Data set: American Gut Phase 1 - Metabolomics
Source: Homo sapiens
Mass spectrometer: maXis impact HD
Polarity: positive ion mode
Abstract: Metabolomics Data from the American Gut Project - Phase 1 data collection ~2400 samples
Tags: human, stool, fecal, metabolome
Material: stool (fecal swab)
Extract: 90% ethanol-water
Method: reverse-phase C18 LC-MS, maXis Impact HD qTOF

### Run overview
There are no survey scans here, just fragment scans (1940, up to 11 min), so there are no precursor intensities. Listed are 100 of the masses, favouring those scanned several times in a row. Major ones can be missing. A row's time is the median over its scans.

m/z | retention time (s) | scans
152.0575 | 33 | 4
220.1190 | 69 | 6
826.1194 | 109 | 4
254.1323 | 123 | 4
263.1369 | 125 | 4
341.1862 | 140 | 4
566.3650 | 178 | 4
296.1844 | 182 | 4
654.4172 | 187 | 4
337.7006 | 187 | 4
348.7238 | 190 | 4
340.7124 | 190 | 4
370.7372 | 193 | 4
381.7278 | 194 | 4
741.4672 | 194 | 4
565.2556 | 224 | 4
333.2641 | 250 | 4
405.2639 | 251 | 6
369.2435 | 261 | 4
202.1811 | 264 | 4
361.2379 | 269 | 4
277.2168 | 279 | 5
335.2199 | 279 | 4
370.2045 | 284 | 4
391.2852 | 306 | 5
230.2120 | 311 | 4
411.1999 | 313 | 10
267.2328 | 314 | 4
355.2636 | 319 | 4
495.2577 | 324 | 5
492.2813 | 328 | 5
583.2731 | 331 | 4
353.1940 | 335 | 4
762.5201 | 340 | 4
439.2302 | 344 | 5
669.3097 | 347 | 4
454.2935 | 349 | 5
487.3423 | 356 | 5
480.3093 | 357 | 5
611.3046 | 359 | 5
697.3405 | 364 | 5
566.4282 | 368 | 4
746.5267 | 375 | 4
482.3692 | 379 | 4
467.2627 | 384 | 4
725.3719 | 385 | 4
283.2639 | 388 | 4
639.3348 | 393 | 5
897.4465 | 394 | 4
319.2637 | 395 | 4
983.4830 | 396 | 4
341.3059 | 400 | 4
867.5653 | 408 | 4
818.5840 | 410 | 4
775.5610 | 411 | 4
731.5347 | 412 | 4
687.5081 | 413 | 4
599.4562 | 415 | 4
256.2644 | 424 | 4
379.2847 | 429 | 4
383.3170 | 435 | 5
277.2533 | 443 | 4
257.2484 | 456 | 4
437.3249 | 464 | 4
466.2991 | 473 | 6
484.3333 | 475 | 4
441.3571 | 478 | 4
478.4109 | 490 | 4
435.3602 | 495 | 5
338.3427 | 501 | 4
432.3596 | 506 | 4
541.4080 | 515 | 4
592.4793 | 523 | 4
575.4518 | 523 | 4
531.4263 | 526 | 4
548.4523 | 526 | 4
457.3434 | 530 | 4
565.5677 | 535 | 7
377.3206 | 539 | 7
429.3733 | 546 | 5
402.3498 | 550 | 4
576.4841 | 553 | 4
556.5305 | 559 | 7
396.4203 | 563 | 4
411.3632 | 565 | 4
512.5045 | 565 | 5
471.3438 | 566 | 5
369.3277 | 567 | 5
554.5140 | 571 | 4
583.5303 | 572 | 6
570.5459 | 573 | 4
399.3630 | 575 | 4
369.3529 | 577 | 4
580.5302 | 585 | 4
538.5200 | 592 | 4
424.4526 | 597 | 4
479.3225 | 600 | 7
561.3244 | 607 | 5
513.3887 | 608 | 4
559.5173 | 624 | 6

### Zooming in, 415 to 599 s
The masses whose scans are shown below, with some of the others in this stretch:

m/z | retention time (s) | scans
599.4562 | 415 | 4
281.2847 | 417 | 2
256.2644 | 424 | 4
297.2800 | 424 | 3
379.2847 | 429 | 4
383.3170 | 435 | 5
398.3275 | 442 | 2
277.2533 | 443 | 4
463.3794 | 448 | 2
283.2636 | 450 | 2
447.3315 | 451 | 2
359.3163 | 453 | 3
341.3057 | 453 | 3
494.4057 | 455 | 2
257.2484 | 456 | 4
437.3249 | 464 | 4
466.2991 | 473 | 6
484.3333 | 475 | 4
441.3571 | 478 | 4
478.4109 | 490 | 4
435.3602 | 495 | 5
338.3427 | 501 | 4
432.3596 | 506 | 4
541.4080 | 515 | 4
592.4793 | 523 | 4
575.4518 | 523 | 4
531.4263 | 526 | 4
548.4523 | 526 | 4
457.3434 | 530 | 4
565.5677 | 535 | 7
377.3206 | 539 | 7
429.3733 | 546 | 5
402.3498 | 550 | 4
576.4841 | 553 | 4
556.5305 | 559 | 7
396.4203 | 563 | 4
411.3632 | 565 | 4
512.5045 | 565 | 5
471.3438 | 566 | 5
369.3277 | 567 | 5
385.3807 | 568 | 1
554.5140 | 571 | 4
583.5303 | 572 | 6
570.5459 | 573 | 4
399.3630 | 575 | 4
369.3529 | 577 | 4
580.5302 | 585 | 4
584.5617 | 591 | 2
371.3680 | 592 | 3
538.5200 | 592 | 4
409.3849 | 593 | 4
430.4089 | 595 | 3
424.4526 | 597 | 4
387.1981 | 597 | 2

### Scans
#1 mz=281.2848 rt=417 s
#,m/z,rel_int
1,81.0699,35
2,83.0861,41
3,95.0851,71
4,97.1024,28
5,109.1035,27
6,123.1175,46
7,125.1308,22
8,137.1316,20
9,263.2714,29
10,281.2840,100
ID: Composition C19H37O+; not identified further. This ion alone may not settle the call.
Assigned peaks:
  281.2840 C19H37O+ (precursor)
  123.1175 C9H15+
  97.1024 C7H13+
  95.0851 C7H11+
  83.0861 C6H11+
  81.0699 C6H9+

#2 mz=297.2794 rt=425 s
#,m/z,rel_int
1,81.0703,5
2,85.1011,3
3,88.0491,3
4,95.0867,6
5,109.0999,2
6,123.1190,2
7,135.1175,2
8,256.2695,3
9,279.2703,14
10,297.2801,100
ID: Ion C19H37O2+, likely [M+H]+ of C19H36O2; structure open.
Assigned peaks:
  297.2801 C19H37O2+ (precursor)
  279.2703 C19H35O+
  135.1175 C10H15+
  95.0867 C7H11+
  85.1011 C6H13+
  81.0703 C6H9+

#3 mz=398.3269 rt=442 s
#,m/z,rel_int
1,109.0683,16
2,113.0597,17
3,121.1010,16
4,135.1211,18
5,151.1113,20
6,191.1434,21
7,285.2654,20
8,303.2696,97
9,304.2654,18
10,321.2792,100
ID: Composition C23H44NO4+; not identified further.
Assigned peaks:
  321.2792 C21H37O2+
  304.2654 C20H34NO+
  303.2696 C21H35O+
  191.1434 C13H19O+
  121.1010 C9H13+
  113.0597 C6H9O2+

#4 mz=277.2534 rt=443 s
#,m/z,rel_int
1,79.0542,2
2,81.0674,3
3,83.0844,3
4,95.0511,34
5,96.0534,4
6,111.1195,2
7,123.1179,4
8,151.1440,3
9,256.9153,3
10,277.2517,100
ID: Small ions: 123.1179 C9H15+, 79.0542 C6H7+.

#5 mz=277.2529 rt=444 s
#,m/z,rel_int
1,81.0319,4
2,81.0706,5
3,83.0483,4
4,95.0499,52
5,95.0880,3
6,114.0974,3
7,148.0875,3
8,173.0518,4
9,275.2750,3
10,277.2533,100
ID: Ion C19H33O+, likely [M+H]+ of C19H32O; structure open. A better scan would help confirm this.
Assigned peaks:
  277.2533 C19H33O+ (precursor)
  95.0499 C6H7O+
  81.0706 C6H9+
Chance of each structure for C19H32O [M+H]+:
  3-tridecylphenol, CCCCCCCCCCCCCc1cccc(O)c1: 0.25
  2-[(E)-pentadec-1-enyl]furan, CCCCCCCCCCCCCC=Cc1ccco1: 0.04
  none of these: 0.71

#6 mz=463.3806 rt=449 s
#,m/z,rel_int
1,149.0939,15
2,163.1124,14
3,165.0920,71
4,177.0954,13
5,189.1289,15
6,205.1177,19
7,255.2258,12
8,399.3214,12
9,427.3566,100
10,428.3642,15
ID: Composition C29H51O4+; not identified further. A better scan would help confirm this.
Assigned peaks:
  427.3566 C29H47O2+
  189.1289 C13H17O+
  165.0920 C10H13O2+
  163.1124 C11H15O+

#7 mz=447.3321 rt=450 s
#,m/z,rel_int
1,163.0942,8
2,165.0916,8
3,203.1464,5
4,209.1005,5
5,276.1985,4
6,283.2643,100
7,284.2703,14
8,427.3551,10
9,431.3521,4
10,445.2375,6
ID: Tentative composition C24H47O7+.
Assigned peaks:
  283.2643 C18H35O2+
  165.0916 C10H13O2+
Chance of each structure for C24H46O7 [M+H]+:
  CCCCCCCCCCCCCCCC(=O)OCCOCC(O)C1OCC(O)C1O: 0.13
  2-[2-[2-(2-hexadecanoyloxyethoxy)ethoxy]ethoxy]acetic acid, CCCCCCCCCCCCCCCC(=O)OCCOCCOCCOCC(=O)O: 0.09
  none of these: 0.78

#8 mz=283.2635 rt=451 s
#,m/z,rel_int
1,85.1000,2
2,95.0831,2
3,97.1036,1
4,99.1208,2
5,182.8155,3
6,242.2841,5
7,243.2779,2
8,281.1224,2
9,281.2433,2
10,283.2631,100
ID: Tentative composition C18H35O2+.

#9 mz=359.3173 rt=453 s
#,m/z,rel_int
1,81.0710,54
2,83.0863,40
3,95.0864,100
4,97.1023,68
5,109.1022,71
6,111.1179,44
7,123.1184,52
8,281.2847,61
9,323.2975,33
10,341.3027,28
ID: Composition C21H43O4+; not identified further. A better scan would help confirm this.
Assigned peaks:
  281.2847 C19H37O+
  111.1179 C8H15+
  109.1022 C8H13+
  97.1023 C7H13+
  95.0864 C7H11+
  83.0863 C6H11+
  81.0710 C6H9+

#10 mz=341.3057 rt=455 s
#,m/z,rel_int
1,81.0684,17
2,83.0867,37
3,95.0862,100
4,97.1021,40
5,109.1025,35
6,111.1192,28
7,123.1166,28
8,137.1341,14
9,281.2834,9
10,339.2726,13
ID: Composition C21H41O3+; not identified further. A better scan would help confirm this.
Assigned peaks:
  123.1166 C9H15+
  109.1025 C8H13+
  97.1021 C7H13+
  95.0862 C7H11+
  83.0867 C6H11+

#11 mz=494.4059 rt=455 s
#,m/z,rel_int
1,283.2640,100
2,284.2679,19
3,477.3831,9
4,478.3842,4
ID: Composition C26H56NO7+; not identified further. Some main peaks are unassigned, so the spectrum may be mixed.

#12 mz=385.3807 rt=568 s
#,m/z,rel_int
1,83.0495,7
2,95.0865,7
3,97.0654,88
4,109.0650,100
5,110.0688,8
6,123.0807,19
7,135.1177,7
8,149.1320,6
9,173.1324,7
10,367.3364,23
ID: Small ions: 173.1324 C13H17+, 135.1177 C10H15+, 97.0654 C6H9O+, 95.0865 C7H11+, 83.0495 C5H7O+. Ranked ion formulas (unconfirmed): C23H49N2O2+, score 0.17.

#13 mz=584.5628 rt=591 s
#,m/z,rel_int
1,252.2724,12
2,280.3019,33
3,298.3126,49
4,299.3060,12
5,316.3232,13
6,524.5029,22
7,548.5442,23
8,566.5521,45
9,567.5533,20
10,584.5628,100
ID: Ion C36H74NO4+, likely [M+H]+ of C36H73NO4; structure open. Likely class: Sphingolipids.
Assigned peaks:
  584.5628 C36H74NO4+ (precursor)
  566.5521 C36H72NO3+
  548.5442 C36H70NO2+
  316.3232 C19H42NO2+
  298.3126 C19H40NO+
  280.3019 C19H38N+

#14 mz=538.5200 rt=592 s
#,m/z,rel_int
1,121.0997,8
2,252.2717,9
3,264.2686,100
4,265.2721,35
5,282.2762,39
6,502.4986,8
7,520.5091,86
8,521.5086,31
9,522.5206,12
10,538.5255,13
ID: A weak lead: Cer 34:1;O2, C34H67NO3, [M+H]+. A better scan would help confirm this.
Assigned peaks:
  538.5255 C34H68NO3+ (precursor)
  520.5091 C34H66NO2+
  502.4986 C34H64NO+
  264.2686 C18H34N+

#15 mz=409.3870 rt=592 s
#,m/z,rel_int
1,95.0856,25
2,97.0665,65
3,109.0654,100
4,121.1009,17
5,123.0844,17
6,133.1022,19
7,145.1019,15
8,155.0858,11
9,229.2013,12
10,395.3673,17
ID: Small ions: 155.0858 C12H11+, 145.1019 C11H13+, 133.1022 C10H13+, 121.1009 C9H13+, 109.0654 C7H9O+, 95.0856 C7H11+.

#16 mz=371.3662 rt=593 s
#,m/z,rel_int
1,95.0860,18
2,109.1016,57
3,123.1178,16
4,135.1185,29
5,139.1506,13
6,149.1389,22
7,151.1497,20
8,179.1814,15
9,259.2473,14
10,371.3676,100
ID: Composition C27H47+; not identified further. A better scan would help confirm this.

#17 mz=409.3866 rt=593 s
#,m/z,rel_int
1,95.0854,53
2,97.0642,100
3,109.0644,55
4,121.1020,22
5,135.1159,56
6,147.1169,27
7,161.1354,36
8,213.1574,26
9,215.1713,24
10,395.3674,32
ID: Small ions: 147.1169 C11H15+, 121.1020 C9H13+, 95.0854 C7H11+.

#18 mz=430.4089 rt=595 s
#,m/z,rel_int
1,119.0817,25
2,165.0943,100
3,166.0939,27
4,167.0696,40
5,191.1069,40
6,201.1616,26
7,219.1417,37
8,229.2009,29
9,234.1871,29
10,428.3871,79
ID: Small ions: 119.0817 C4H11N2O2+.

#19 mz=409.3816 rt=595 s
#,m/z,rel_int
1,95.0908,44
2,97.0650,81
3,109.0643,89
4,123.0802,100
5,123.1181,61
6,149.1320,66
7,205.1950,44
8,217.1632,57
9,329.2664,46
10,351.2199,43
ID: Small ions: 97.0650 C6H9O+.

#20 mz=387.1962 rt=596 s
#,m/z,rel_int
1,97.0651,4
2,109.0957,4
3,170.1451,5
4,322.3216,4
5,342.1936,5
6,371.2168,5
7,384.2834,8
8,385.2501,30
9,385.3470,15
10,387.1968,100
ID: Small ions: 97.0651 C6H9O+.

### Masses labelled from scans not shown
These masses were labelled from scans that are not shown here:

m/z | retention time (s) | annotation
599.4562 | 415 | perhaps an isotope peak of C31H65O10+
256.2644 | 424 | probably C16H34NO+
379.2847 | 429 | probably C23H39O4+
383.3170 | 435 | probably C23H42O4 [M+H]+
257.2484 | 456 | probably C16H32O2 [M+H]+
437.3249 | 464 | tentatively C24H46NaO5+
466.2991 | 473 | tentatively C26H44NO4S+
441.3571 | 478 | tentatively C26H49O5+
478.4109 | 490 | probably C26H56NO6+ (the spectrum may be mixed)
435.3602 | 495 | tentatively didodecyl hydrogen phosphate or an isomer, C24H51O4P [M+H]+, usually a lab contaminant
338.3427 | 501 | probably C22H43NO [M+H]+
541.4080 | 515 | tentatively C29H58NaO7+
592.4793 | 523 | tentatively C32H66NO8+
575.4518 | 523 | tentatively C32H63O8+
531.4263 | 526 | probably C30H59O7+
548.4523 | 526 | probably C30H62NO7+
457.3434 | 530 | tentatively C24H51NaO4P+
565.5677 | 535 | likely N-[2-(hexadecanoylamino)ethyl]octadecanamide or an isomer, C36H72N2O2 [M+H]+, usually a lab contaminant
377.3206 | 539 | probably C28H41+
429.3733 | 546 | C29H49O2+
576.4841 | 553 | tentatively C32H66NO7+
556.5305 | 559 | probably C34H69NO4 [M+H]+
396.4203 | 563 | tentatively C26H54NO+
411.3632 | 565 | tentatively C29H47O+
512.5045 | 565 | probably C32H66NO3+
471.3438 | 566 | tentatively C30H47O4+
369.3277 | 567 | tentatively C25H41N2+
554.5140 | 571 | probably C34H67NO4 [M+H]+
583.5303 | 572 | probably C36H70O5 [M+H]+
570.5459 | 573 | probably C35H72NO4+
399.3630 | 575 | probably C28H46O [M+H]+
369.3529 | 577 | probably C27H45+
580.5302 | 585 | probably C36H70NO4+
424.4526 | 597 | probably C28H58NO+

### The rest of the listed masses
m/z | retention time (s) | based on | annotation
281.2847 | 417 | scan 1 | probably C19H37O+
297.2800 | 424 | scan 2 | probably C19H36O2 [M+H]+
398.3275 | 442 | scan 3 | C23H44NO4+
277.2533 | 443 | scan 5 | probably C19H32O [M+H]+
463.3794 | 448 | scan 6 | probably C29H51O4+
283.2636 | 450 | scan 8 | tentatively C18H35O2+
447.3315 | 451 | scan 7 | tentatively C24H47O7+
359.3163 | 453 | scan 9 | probably C21H43O4+
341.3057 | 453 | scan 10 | probably C21H41O3+
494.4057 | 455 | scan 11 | probably C26H56NO7+ (the spectrum may be mixed)
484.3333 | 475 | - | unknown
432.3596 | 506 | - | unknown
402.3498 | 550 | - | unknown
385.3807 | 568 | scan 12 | unknown
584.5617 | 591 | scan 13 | probably C36H73NO4 [M+H]+
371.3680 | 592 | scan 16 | probably C27H47+
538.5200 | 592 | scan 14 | tentatively Cer 34:1;O2, C34H67NO3 [M+H]+
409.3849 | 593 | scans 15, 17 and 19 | unknown
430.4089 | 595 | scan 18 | unknown
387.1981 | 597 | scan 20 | unknown